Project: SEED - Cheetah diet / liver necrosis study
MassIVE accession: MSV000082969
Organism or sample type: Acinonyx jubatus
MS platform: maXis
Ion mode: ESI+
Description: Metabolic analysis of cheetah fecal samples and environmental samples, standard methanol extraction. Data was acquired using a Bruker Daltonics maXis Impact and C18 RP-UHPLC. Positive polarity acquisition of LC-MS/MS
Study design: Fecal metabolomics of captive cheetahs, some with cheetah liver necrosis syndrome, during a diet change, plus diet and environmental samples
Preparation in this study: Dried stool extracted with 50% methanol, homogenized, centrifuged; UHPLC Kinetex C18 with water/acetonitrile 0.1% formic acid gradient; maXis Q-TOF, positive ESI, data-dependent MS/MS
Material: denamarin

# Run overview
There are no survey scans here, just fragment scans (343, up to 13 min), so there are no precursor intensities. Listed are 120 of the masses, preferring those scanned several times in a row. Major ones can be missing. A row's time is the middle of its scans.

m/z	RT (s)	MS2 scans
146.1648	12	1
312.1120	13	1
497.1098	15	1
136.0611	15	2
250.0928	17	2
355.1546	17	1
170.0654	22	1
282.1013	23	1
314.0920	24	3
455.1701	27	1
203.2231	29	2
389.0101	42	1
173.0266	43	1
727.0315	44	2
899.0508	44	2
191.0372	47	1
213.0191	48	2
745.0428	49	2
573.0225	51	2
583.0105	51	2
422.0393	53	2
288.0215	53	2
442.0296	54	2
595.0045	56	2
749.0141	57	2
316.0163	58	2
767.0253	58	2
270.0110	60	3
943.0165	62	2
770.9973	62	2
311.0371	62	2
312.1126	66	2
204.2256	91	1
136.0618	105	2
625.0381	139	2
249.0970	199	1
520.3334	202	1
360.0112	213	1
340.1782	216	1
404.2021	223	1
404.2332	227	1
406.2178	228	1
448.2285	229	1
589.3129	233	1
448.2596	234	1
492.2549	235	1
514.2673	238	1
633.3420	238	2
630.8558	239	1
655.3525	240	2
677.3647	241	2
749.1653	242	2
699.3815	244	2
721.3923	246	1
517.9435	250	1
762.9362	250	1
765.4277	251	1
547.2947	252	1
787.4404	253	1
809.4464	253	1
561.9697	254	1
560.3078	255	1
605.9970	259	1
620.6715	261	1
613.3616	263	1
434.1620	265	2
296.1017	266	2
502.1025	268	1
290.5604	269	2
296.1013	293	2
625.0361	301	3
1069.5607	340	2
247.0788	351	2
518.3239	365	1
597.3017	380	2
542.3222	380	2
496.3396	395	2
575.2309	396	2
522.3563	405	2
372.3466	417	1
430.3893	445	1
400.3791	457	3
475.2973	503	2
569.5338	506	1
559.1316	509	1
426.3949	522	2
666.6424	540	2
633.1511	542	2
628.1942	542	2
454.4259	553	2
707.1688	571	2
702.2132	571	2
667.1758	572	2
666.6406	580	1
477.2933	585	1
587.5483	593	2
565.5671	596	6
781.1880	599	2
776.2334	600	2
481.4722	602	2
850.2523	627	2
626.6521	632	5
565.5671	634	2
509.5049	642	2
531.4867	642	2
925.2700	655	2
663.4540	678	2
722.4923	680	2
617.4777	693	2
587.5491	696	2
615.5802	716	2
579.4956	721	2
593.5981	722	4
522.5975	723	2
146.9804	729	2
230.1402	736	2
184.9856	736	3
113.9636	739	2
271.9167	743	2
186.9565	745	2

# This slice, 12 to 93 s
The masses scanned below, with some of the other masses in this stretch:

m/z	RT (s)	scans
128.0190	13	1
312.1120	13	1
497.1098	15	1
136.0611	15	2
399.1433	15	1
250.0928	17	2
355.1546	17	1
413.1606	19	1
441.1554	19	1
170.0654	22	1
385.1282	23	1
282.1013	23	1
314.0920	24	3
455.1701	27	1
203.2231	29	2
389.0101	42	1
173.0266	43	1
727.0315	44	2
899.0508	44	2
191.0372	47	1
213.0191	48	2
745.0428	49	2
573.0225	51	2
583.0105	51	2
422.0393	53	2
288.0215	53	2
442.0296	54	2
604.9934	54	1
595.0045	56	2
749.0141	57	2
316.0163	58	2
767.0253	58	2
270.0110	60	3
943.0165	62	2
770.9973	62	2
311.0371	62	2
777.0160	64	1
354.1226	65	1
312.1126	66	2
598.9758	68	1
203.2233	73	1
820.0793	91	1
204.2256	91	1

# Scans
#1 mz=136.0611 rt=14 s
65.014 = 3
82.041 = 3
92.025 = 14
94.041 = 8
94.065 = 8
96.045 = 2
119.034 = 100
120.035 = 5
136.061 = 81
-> Tentative composition C4H10NO4+.
Peaks:
136.061 precursor
119.034 C4H7O4+ (loss of NH3)

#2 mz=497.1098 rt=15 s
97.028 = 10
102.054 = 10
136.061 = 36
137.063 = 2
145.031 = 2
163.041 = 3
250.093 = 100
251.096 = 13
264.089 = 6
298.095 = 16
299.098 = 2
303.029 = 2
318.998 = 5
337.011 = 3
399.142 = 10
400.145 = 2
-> Tentative composition C15H25N6O9S2+.
Peaks:
318.998 C8H7N4O8S+
102.054 C4H8NO2+
97.028 C5H5O2+

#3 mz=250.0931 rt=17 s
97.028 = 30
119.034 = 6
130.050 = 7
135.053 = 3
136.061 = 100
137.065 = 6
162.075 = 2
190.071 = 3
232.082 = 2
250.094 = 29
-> Composition C10H12N5O3+; not identified further. Possibly formed in the source.
Peaks:
250.094 precursor
136.061 C5H6N5+
130.050 C5H8NO3+
119.034 C5H3N4+
97.028 C5H5O2+

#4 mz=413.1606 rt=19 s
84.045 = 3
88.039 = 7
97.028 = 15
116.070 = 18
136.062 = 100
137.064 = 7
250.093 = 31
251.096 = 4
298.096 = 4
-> [M]+ of C16H25N6O5S; best candidate, uncertain: COC(=O)C(N)CC[S+](C)CC1OC(n2cnc3c(N)ncnc32)C(O)C1O. Likely class: 5'-deoxyribonucleosides.
Ranked candidates:
COC(=O)C(N)CC[S+](C)CC1OC(n2cnc3c(N)ncnc32)C(O)C1O as [M]+ (0.56)
CC[S+](CCC(N)C(=O)[O-])CC1OC(n2cnc3c(N)ncnc32)C(O)C1O as [M+H]+ (0.09)
C[S+](CCC(C)(N)C(=O)[O-])CC1OC(n2cnc3c(N)ncnc32)C(O)C1O as [M+H]+ (0.04)
other (0.31)
Peaks:
250.093 C10H12N5O3+
136.062 C5H6N5+
116.070 C5H10NO2+
97.028 C5H5O2+
88.039 C3H6NO2+

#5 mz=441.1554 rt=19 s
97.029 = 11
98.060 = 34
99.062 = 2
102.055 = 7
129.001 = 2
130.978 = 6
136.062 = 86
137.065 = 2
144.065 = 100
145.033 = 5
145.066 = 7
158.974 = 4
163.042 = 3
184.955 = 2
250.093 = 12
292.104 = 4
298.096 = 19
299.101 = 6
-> [M]+ of C17H25N6O6S; best candidate, uncertain: CC(=O)NC(CC[S+](C)CC1OC(n2cnc3c(N)ncnc32)C(O)C1O)C(=O)O. Likely class: 5'-deoxyribonucleosides.
Ranked candidates for C17H25N6O6S [M]+:
CC(=O)NC(CC[S+](C)CC1OC(n2cnc3c(N)ncnc32)C(O)C1O)C(=O)O (0.67)
C[S+](CCCC(=O)NCC(=O)O)CC1OC(n2cnc3c(N)ncnc32)C(O)C1O (in silico) (0.03)
other (0.30)
Peaks:
298.096 C11H16N5O3S+
250.093 C10H12N5O3+
145.033 C6H9O2S+
144.065 C6H10NO3+
136.062 C5H6N5+
102.055 C4H8NO2+
98.060 C5H8NO+
97.029 C5H5O2+

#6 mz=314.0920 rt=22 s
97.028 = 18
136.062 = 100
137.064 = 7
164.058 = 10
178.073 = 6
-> C11H15N5O4S, seen as [M+H]+. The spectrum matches 5'-Deoxy-5'-(methylsulfinyl)adenosine, CS(=O)CC1OC(n2cnc3c(N)ncnc32)C(O)C1O (MSI level 2). No standard was run, so an isomer is possible. Class: Nucleosides, nucleotides, and analogues > 5'-deoxyribonucleosides.
Peaks:
178.073 C7H8N5O+
164.058 C8H8N2O2+•
136.062 C5H6N5+ protonated adenine
97.028 C5H5O2+

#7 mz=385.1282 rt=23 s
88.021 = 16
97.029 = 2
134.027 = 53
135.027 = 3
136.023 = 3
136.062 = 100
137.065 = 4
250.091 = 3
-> C14H20N6O5S, seen as [M+H]+; assigned to S-adenosylhomocysteine, Nc1ncnc2c1ncn2C1OC(CSCCC(N)C(=O)O)C(O)C1O. Likely class: 5'-deoxyribonucleosides.
Ranked candidates for C14H20N6O5S [M+H]+:
S-adenosylhomocysteine, Nc1ncnc2c1ncn2C1OC(CSCCC(N)C(=O)O)C(O)C1O (0.91)
other (0.09)
Peaks:
136.062 C5H6N5+ protonated adenine
134.027 C4H8NO2S+ (*SCCC(N)C(=O)O)
88.021 C3H6NS+

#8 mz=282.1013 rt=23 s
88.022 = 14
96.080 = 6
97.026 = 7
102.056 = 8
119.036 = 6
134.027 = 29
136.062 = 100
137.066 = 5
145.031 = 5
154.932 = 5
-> Not annotated.

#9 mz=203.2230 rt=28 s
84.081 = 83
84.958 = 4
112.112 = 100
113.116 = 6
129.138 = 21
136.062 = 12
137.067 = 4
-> Composition C10H27N4+; not identified further. Much of the strong signal is not assigned to this ion.

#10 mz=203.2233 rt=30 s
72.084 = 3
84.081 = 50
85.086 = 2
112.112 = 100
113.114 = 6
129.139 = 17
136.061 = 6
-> Composition C10H27N4+; not identified further. A better scan would help confirm this. Much of the strong signal is not assigned to this ion.

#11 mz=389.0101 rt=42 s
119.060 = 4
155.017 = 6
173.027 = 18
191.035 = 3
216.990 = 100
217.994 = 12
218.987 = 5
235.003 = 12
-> Tentative formulas, best first: C13H13N2O8S2+ 0.15.

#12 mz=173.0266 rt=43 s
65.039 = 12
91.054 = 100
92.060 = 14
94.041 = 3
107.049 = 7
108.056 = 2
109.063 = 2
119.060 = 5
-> [M+H]+ of p-Toluenesulfonic acid (C7H8O3S); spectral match. Cc1ccc(S(=O)(=O)O)cc1. (Benzenoids / Benzene and substituted derivatives).
Peaks:
107.049 C7H7O+ (loss of H2O2S)
91.054 C7H7+ (*c1ccc(C)cc1)
65.039 C5H5+

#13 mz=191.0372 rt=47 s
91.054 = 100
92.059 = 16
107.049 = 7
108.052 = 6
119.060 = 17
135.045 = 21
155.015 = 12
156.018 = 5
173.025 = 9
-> Composition C7H11O4S+; not identified further. This ion alone may not settle the call.
Peaks:
107.049 C7H7O+
91.054 C7H7+

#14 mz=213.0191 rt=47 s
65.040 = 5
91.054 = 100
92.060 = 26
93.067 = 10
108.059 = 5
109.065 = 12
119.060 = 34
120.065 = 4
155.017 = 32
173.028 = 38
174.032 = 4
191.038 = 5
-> Small ions: 91.054 C7H7+.

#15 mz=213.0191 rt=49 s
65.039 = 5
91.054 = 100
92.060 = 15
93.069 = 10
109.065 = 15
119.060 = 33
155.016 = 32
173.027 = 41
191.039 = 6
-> Small ions: 93.069 C7H9+.

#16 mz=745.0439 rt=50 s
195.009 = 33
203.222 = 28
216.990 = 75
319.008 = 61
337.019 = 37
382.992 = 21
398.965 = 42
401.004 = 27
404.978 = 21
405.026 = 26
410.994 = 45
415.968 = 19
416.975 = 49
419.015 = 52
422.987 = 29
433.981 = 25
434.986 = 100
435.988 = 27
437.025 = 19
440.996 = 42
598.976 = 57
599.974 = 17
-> Tentative formulas, best first: C31H22O20P+ 0.14.

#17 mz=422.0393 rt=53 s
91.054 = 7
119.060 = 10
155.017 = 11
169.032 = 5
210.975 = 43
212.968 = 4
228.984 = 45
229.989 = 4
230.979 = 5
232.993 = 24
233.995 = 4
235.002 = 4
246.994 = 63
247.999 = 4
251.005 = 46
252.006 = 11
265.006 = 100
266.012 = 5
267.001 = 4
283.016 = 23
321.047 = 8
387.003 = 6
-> Small ions: 119.060 C7H7N2+, 91.054 C7H7+.

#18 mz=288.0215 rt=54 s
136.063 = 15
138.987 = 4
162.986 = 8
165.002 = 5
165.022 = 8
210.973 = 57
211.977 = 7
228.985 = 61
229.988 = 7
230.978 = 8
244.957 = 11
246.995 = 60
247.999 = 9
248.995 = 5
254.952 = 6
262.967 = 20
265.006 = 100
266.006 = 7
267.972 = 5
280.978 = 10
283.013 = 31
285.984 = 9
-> Reads as metal adduct ion.

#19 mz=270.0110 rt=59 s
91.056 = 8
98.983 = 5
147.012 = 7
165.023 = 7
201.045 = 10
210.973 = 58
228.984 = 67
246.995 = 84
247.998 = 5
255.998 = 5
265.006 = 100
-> Reads as metal adduct ion.

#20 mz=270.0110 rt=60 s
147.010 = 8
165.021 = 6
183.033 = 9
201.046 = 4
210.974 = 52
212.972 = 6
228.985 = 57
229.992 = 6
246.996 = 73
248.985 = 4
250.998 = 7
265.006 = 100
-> Reads as metal adduct ion.

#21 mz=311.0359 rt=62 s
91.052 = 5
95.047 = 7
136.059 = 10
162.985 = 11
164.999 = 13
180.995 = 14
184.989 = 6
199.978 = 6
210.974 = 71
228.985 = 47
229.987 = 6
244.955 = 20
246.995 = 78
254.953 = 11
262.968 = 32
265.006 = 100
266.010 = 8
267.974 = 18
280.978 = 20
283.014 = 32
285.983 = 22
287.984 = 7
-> Reads as metal adduct ion.

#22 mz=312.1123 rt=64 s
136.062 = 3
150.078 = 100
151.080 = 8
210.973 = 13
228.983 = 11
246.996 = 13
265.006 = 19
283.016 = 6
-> No confident match or formula.

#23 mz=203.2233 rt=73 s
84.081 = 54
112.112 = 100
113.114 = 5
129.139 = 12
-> Composition C10H27N4+; not identified further. Much of the strong signal is not assigned to this ion.

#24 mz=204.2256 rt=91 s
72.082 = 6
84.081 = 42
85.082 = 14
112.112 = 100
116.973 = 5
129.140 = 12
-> No confident match or formula.

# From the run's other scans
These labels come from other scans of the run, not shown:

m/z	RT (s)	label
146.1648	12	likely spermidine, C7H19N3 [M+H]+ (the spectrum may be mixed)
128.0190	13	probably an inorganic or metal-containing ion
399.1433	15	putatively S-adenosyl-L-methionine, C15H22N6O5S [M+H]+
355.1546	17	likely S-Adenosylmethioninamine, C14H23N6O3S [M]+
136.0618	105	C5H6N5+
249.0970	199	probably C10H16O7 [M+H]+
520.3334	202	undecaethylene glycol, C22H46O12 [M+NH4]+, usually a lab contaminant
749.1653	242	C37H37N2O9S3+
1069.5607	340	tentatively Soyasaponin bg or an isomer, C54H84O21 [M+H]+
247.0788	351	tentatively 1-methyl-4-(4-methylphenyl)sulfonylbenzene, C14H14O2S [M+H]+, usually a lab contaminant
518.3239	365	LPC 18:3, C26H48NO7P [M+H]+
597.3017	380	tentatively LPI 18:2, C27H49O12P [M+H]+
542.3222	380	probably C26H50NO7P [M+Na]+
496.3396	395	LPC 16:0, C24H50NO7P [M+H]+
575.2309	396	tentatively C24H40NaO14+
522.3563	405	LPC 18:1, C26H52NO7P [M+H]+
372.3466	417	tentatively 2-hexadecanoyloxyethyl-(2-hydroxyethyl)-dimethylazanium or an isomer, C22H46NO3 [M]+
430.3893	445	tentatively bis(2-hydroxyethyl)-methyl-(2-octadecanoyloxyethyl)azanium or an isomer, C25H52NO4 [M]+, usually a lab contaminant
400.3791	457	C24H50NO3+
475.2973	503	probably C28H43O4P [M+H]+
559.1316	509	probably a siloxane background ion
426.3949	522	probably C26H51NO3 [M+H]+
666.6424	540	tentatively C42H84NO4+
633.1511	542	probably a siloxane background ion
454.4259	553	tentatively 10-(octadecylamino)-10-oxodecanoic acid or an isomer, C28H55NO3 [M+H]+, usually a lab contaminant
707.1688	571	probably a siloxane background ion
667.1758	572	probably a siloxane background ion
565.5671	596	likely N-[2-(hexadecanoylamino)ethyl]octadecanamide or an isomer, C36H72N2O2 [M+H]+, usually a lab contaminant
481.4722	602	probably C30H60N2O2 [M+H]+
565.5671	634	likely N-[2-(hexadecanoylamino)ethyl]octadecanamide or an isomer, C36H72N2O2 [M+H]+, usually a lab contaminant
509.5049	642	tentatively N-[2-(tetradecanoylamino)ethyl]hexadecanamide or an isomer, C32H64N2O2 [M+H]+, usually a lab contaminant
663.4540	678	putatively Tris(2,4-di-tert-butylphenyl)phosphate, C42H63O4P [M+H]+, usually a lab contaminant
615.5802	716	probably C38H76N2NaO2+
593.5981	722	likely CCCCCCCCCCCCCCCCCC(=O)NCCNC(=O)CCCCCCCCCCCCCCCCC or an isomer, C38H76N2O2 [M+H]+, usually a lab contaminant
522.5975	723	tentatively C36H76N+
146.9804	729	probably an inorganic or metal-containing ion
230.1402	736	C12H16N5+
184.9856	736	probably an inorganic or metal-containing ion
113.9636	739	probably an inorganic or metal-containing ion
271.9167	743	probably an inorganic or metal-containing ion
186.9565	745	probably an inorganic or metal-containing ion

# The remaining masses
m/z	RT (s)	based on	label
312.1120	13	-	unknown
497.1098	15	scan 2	tentatively C15H25N6O9S2+
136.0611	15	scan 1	tentatively C4H10NO4+
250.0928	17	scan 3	C10H12N5O3+
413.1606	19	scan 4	tentatively COC(=O)C(N)CC[S+](C)CC1OC(n2cnc3c(N)ncnc32)C(O)C1O, C16H25N6O5S [M]+
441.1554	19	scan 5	tentatively CC(=O)NC(CC[S+](C)CC1OC(n2cnc3c(N)ncnc32)C(O)C1O)C(=O)O, C17H25N6O6S [M]+
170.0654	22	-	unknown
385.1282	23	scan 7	S-adenosylhomocysteine, C14H20N6O5S [M+H]+
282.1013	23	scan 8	unknown
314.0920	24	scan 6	putatively 5'-Deoxy-5'-(methylsulfinyl)adenosine, C11H15N5O4S [M+H]+
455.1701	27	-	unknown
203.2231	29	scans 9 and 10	probably C10H27N4+ (the spectrum may be mixed)
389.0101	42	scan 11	unknown
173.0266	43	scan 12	putatively p-Toluenesulfonic acid, C7H8O3S [M+H]+, usually a lab contaminant
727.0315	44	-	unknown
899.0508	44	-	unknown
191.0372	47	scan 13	probably C7H11O4S+
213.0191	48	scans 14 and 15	unknown
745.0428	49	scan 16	unknown
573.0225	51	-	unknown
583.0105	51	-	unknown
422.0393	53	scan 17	unknown
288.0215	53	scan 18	probably a metal adduct ion
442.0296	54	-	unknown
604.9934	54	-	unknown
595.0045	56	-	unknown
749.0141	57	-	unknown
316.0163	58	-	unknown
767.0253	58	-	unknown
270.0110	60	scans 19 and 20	probably a metal adduct ion
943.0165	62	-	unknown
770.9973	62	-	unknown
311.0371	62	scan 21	probably a metal adduct ion
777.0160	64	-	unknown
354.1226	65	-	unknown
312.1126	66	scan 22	unknown
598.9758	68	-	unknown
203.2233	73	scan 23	probably C10H27N4+ (the spectrum may be mixed)
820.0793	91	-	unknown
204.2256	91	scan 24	unknown
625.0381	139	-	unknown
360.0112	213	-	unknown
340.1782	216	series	likely a PEG-type polymer or detergent, one of a series with steps of C2H4O
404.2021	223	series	likely a PEG-type polymer or detergent, one of a series with steps of C2H4O
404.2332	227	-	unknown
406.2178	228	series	likely a PEG-type polymer or detergent, one of a series with steps of C2H4O
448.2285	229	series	likely a PEG-type polymer or detergent, one of a series with steps of C2H4O
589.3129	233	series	likely a PEG-type polymer or detergent, one of a series with steps of C2H4O
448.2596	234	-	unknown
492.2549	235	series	likely a PEG-type polymer or detergent, one of a series with steps of C2H4O
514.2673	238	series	likely a PEG-type polymer or detergent, one of a series with steps of C2H4O
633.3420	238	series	likely a PEG-type polymer or detergent, one of a series with steps of C2H4O
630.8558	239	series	likely a PEG-type polymer or detergent, one of a series with steps of C2H4O
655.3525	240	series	likely a PEG-type polymer or detergent, one of a series with steps of C2H4O
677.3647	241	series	likely a PEG-type polymer or detergent, one of a series with steps of C2H4O
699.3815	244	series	likely a PEG-type polymer or detergent, one of a series with steps of C2H4O
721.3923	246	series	likely a PEG-type polymer or detergent, one of a series with steps of C2H4O
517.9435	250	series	likely a PEG-type polymer or detergent, one of a series with steps of C2H4O
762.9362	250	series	likely a PEG-type polymer or detergent, one of a series with steps of C2H4O
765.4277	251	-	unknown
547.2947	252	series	likely a PEG-type polymer or detergent, one of a series with steps of C2H4O
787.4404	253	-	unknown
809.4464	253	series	likely a PEG-type polymer or detergent, one of a series with steps of C2H4O
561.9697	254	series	likely a PEG-type polymer or detergent, one of a series with steps of C2H4O
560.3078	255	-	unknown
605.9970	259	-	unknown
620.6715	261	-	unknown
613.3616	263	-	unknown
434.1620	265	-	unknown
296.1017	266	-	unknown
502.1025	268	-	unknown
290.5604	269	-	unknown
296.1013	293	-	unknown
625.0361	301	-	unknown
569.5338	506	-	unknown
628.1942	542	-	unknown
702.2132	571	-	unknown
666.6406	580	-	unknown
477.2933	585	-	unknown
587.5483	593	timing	probably [M+Na]+ of the molecule that gives 565.5671 (likely N-[2-(hexadecanoylamino)ethyl]octadecanamide or an isomer), usually a lab contaminant
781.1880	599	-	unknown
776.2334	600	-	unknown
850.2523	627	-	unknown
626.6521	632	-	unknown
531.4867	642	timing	probably [M+Na]+ of the molecule that gives 509.5049 (C32H64N2O2), usually a lab contaminant
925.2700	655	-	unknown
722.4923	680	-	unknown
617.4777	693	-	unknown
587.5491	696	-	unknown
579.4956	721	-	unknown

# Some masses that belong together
- At 596 s, 2 masses probably come from one molecule, likely N-[2-(hexadecanoylamino)ethyl]octadecanamide or an isomer (C36H72N2O2), usually a lab contaminant: 565.5671 [M+H]+ and 587.5483 [M+Na]+.
- At 642 s, 2 masses probably come from one molecule, tentatively N-[2-(tetradecanoylamino)ethyl]hexadecanamide or an isomer (C32H64N2O2), usually a lab contaminant: 509.5049 [M+H]+ and 531.4867 [M+Na]+.